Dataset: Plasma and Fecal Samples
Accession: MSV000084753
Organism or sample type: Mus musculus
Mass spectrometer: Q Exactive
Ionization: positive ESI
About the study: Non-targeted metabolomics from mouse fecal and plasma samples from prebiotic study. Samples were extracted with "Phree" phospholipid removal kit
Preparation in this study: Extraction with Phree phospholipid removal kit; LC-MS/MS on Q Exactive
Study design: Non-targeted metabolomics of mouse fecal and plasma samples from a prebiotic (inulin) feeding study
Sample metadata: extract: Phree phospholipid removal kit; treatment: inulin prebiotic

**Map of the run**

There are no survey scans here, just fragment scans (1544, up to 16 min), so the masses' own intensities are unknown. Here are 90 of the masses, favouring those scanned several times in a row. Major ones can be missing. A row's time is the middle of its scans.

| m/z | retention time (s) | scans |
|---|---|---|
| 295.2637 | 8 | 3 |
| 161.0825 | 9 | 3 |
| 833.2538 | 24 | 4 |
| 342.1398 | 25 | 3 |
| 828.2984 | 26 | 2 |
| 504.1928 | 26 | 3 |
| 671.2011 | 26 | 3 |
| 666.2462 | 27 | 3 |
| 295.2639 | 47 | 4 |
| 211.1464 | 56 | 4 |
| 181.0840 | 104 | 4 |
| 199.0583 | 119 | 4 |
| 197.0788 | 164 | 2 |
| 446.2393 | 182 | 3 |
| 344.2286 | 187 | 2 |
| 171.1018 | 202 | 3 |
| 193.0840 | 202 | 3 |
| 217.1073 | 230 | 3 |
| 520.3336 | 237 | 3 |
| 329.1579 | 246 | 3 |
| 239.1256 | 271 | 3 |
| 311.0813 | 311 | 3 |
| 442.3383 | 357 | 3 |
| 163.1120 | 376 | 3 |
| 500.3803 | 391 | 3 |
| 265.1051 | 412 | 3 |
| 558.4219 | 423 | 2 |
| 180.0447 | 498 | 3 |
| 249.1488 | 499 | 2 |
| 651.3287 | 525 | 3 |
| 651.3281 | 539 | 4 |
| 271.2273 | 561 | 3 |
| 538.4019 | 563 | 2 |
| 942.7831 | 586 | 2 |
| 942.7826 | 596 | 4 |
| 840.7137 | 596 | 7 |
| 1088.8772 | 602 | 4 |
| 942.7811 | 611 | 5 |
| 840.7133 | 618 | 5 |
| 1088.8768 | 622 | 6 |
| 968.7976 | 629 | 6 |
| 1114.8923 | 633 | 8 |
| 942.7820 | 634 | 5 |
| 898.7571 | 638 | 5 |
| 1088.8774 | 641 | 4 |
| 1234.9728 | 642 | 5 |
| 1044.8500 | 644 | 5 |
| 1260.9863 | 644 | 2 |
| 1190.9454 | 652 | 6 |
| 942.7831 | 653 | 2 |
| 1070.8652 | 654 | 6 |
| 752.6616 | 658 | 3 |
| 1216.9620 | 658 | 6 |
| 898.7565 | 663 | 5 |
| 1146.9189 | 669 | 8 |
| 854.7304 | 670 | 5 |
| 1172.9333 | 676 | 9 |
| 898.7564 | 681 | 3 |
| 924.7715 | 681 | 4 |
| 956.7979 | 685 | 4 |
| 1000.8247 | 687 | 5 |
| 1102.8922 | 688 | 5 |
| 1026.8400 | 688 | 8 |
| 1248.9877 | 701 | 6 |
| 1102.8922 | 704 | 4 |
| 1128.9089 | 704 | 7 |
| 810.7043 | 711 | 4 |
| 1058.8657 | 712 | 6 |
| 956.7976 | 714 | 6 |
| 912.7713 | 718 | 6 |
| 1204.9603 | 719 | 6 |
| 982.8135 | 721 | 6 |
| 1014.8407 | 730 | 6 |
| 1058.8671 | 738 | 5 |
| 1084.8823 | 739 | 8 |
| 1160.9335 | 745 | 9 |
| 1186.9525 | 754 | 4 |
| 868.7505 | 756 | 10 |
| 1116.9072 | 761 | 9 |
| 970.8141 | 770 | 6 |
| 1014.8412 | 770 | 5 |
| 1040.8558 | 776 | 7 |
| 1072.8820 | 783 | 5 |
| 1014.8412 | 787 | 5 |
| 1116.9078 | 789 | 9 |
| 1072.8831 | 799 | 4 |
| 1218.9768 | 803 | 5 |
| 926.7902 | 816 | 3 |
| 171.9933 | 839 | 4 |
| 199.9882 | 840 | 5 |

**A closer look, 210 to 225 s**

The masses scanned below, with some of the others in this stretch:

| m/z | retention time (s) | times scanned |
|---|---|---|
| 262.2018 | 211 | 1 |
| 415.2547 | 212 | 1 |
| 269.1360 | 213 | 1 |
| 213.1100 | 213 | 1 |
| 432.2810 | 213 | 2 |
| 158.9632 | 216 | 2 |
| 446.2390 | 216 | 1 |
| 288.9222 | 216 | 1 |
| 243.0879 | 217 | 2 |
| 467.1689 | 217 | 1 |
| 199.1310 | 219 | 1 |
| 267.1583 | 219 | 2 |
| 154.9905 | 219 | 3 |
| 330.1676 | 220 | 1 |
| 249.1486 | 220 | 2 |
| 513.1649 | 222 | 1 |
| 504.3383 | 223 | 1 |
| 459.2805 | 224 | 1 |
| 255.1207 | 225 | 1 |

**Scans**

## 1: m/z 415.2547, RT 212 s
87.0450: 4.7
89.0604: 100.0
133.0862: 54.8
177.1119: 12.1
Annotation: C18H38O10, seen as [M+H]+; assigned to Nonaethylene glycol, OCCOCCOCCOCCOCCOCCOCCOCCOCCO.
Candidates for C18H38O10 [M+H]+, with the chance of each: 92% Nonaethylene glycol, OCCOCCOCCOCCOCCOCCOCCOCCOCCO; 8% other
Fragment ions: 87.0450 C4H7O2+; 89.0604 C4H9O2+; 133.0862 C6H13O3+; 177.1119 C8H17O4+

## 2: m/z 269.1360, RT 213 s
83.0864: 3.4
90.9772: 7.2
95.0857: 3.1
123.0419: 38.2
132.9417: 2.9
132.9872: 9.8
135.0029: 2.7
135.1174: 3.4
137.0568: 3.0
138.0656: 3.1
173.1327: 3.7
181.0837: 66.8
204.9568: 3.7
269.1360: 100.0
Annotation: Ion formula probably C12H22NaO5+.
Fragment ions: 83.0864 C6H11+ (loss of C6H11NaO5); 95.0857 C7H11+ (loss of C5H11NaO5); 123.0419 C5H8NaO2+ (loss of C7H14O3); 135.1174 C10H15+; 137.0568 C6H10NaO2+ (loss of C6H12O3); 181.0837 C8H14NaO3+ (loss of C4H8O2); 269.1360 precursor

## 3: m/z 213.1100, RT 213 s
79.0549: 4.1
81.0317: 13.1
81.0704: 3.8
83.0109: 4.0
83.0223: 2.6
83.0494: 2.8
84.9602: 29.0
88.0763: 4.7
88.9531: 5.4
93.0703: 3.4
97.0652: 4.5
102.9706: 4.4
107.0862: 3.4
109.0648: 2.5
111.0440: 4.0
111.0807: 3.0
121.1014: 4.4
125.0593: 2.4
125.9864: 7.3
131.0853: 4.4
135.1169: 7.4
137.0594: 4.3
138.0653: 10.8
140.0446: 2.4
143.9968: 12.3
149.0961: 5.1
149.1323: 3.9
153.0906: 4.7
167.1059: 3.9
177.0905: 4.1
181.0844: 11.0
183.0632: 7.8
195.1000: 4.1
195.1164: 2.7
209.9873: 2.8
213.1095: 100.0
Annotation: Ion formula probably C9H18NaO4+. The call may need more than this one scan.

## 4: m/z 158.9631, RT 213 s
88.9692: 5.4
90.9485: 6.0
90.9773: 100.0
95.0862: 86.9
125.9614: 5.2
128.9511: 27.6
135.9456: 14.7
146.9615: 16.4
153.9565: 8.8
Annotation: Reads as salt cluster ion.

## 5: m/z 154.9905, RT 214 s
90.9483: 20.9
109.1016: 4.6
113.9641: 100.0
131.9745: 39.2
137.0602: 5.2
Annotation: Reads as iron adduct ion (FeC4H7N2O+).

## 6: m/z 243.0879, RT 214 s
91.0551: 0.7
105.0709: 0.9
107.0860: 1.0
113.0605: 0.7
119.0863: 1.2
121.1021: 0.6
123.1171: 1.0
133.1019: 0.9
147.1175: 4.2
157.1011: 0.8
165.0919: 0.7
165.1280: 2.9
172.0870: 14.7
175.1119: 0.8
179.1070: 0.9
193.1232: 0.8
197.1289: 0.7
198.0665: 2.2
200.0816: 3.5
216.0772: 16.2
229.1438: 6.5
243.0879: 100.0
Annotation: [M+H]+ of C12H10N4O2; best candidate, uncertain: lumichrome, Cc1cc2nc3[nH]c(=O)[nH]c(=O)c3nc2cc1C. Class: Pteridines and derivatives.
Candidates for C12H10N4O2 [M+H]+, with the chance of each: 55% lumichrome, Cc1cc2nc3[nH]c(=O)[nH]c(=O)c3nc2cc1C; 3% 8,9-dimethyl-1H-pyrimido[5,4-c]cinnoline-2,4-dione, Cc1cc2nnc3c(=O)[nH]c(=O)[nH]c3c2cc1C; 42% other
Fragment ions: 91.0551 C7H7+ (loss of C5H4N4O2); 105.0709 C8H9+ (loss of C4H2N4O2); 119.0863 C9H11+ (loss of C3N4O2); 172.0870 C10H10N3+ (loss of C2HNO2); 198.0665 C11H8N3O+ (loss of CH3NO); 200.0816 C11H10N3O+ (loss of HNCO); 216.0772 C11H10N3O2+ (loss of HCN); 243.0879 precursor

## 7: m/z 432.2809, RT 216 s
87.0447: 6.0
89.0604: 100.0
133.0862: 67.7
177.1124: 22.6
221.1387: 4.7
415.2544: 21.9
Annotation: Appears at about the same time as scan 1, and together they fit one molecule, C18H38O10, as [M+H]+ there and [M+NH4]+ here. Likely Nonaethylene glycol, OCCOCCOCCOCCOCCOCCOCCOCCOCCO (C18H38O10, [M+NH4]+). Class: Organooxygen compounds.
Candidates for C18H38O10 [M+NH4]+, with the chance of each: 88% Nonaethylene glycol, OCCOCCOCCOCCOCCOCCOCCOCCOCCO; 12% other
Fragment ions: 87.0447 C4H7O2+; 89.0604 C4H9O2+; 133.0862 C6H13O3+; 177.1124 C8H17O4+; 221.1387 C10H21O5+; 415.2544 C18H39O10+ (loss of NH3)

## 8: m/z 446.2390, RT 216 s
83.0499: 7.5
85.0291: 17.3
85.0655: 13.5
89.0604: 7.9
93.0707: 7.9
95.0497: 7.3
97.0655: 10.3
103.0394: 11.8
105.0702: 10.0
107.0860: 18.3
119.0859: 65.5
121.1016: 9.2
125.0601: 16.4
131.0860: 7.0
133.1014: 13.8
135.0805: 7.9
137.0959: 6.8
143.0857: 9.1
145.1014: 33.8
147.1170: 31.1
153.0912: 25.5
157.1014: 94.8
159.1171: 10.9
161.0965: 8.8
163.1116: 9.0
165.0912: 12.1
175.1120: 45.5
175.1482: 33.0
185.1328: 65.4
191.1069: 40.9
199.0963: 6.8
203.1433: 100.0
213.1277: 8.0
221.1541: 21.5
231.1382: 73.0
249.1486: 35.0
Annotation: Ion C21H36NO9+, likely [M+NH4]+ of C21H32O9; structure open. Class: Prenol lipids.
Fragment ions: 83.0499 C5H7O+; 85.0291 C4H5O2+; 85.0655 C5H9O+; 89.0604 C4H9O2+; 93.0707 C7H9+; 95.0497 C6H7O+; 97.0655 C6H9O+; 103.0394 C4H7O3+; 105.0702 C8H9+; 107.0860 C8H11+; 119.0859 C9H11+; 121.1016 C9H13+; 125.0601 C7H9O2+; 131.0860 C10H11+; 133.1014 C10H13+; 135.0805 C9H11O+; 137.0959 C9H13O+; 143.0857 C11H11+; 145.1014 C11H13+; 147.1170 C11H15+; 153.0912 C9H13O2+; 157.1014 C12H13+; 159.1171 C12H15+; 161.0965 C11H13O+; 163.1116 C11H15O+; 165.0912 C10H13O2+; 175.1120 C12H15O+; 175.1482 C13H19+; 185.1328 C14H17+; 191.1069 C12H15O2+; 199.0963 C10H15O4+; 203.1433 C14H19O+; 213.1277 C15H17O+; 221.1541 C14H21O2+; 231.1382 C15H19O2+; 249.1486 C15H21O3+ (loss of C6H15NO6)

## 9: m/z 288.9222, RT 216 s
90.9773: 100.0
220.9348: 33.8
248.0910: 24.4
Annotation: Reads as inorganic or metal-containing ion. This scan alone may not settle the call.

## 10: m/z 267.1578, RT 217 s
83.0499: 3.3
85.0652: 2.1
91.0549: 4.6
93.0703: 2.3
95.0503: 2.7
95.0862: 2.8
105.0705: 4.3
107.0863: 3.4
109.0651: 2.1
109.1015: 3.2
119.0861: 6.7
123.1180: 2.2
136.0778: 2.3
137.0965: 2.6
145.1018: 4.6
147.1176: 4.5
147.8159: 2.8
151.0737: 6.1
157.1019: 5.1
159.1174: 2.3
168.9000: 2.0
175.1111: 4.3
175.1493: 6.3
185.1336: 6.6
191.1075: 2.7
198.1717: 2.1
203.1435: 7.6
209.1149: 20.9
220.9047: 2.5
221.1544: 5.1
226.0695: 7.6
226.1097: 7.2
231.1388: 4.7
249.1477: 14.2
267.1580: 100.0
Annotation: Neutral losses: H2O to 249.1477. By mass alone: 159.1174 C12H15+, 145.1018 C11H13+, 137.0965 C9H13O+, 119.0861 C9H11+, 109.1015 C8H13+, 109.0651 C7H9O+, 105.0705 C8H9+, 95.0862 C7H11+, 93.0703 C7H9+, 91.0549 C7H7+, 85.0652 C5H9O+. Often a marker: 91.0549 (benzyl or tropylium); isomers are possible.

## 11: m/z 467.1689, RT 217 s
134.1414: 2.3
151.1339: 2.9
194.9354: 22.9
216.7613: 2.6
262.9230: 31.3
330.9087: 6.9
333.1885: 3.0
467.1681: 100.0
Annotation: Elutes with scan 8, and together they fit one molecule, C21H32O9, as [M+NH4]+ there and [M+K]+ here. So this ion is probably C21H32KO9+.

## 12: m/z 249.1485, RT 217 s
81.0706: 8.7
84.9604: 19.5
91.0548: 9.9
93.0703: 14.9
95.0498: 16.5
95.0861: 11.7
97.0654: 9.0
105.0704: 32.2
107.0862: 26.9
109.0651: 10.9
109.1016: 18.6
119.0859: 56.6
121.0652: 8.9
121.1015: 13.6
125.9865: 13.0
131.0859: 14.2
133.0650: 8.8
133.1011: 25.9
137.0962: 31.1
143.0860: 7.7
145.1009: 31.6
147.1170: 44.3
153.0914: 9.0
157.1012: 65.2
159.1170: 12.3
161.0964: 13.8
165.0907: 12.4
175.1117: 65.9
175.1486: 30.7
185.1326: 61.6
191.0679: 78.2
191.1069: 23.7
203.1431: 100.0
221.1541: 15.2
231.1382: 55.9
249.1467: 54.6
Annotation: Neutral losses: H2O to 231.1382, CH2O2 to 203.1431, CH2O2 + H2O to 185.1326, C2H2O3 to 175.1486. By mass alone: 159.1170 C12H15+, 157.1012 C12H13+, 153.0914 C9H13O2+, 147.1170 C11H15+, 143.0860 C11H11+, 137.0962 C9H13O+, 133.1011 C10H13+, 131.0859 C10H11+, 121.1015 C9H13+, 121.0652 C8H9O+, 119.0859 C9H11+, 109.1016 C8H13+, 109.0651 C7H9O+, 107.0862 C8H11+, 105.0704 C8H9+, 97.0654 C6H9O+, 95.0861 C7H11+, 95.0498 C6H7O+, 93.0703 C7H9+, 91.0548 C7H7+, 81.0706 C6H9+.

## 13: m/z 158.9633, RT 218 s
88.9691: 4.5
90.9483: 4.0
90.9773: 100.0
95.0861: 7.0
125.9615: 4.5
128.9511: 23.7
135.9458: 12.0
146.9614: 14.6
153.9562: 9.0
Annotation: Reads as salt cluster ion.

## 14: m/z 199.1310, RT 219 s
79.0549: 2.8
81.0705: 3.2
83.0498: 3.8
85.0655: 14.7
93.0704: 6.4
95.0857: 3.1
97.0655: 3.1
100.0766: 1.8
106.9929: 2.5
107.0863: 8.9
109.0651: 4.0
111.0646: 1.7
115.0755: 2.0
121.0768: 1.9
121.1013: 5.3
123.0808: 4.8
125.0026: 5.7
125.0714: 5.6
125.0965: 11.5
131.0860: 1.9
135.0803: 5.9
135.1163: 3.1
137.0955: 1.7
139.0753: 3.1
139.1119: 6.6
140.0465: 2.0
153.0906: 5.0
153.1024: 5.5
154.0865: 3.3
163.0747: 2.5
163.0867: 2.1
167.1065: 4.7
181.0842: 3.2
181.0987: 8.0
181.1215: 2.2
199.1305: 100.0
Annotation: Neutral losses: H2O to 181.1215. By mass alone: 154.0865 C8H12NO2+, 153.1024 C8H13N2O+, 139.1119 C9H15O+, 125.0965 C8H13O+, 125.0714 C6H9N2O+, 123.0808 C8H11O+, 121.1013 C9H13+, 115.0755 C6H11O2+, 95.0857 C7H11+.

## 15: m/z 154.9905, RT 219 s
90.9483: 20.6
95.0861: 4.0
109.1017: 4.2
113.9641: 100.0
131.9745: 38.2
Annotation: Reads as iron adduct ion (FeC4H7N2O+).

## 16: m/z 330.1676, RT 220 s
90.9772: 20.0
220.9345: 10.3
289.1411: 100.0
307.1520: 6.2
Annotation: Ion formula probably C17H25NNaO4+. Another ion of the same compound would help confirm this.
Fragment ions: 289.1411 C15H22NaO4+ (loss of C2H3N)

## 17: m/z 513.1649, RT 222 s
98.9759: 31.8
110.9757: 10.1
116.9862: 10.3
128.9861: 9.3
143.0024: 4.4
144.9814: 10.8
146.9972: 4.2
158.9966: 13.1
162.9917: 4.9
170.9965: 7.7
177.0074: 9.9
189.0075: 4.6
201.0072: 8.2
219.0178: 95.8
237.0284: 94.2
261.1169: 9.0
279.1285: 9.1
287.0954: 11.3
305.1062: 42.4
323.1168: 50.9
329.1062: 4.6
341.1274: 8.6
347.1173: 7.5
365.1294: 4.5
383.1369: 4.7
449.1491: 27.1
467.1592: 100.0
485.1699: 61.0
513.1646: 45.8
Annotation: Neutral losses: CO to 485.1699, CH2O2 to 467.1592, CH2O2 + H2O to 449.1491.

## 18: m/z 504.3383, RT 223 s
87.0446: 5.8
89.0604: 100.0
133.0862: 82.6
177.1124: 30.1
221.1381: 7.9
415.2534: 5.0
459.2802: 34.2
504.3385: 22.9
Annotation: [M+NH4]+ of C22H46O11; best candidate, uncertain: CCOCCOCCOCCOCCOCCOCCOCCOCCOCCOCCO. Class: Organooxygen compounds.
Candidates for C22H46O11 [M+NH4]+, with the chance of each: 64% CCOCCOCCOCCOCCOCCOCCOCCOCCOCCOCCO; 3% OCCOCCOCCOCCOCCCCOCCOCCOCCOCCOCCO; 33% other
Fragment ions: 87.0446 C4H7O2+; 89.0604 C4H9O2+; 133.0862 C6H13O3+; 177.1124 C8H17O4+; 221.1381 C10H21O5+; 459.2802 C20H43O11+ (loss of C2H7N); 504.3385 precursor

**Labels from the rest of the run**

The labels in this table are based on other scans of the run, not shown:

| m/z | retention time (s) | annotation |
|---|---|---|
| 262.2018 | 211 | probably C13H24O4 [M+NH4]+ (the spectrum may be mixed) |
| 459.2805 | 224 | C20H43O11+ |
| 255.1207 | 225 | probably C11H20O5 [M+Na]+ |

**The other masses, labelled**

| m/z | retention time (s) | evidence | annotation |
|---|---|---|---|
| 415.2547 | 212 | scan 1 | Nonaethylene glycol, C18H38O10 [M+H]+, usually a lab contaminant |
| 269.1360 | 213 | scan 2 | tentatively C12H22NaO5+ |
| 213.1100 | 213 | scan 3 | tentatively C9H18NaO4+ |
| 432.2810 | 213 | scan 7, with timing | probably [M+NH4]+ of the molecule that gives 415.2547 (Nonaethylene glycol), usually a lab contaminant |
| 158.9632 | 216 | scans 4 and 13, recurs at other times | probably a salt cluster ion (perhaps background, or a peak's tail) |
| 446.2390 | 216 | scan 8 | probably C21H32O9 [M+NH4]+ |
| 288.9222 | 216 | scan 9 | probably an inorganic or metal-containing ion |
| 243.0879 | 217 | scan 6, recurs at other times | tentatively lumichrome, C12H10N4O2 [M+H]+ (perhaps background, or a peak's tail) |
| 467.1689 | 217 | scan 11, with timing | probably [M+K]+ of the molecule that gives 446.2390 (C21H32O9) |
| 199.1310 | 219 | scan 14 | unknown |
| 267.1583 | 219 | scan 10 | unknown |
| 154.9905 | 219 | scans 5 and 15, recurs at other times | probably an iron adduct ion (perhaps background, or a peak's tail) |
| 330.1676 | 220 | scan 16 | tentatively C17H25NNaO4+ |
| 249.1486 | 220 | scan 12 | unknown |
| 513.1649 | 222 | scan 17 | unknown |
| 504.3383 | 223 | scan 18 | tentatively CCOCCOCCOCCOCCOCCOCCOCCOCCOCCOCCO, C22H46O11 [M+NH4]+, usually a lab contaminant |

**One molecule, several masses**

- At 212 s, 2 masses probably come from one molecule, Nonaethylene glycol (C18H38O10), usually a lab contaminant: 415.2547 [M+H]+ and 432.2810 [M+NH4]+.
- At 216 s, 2 masses probably come from one molecule, C21H32O9: 446.2390 [M+NH4]+ and 467.1689 [M+K]+.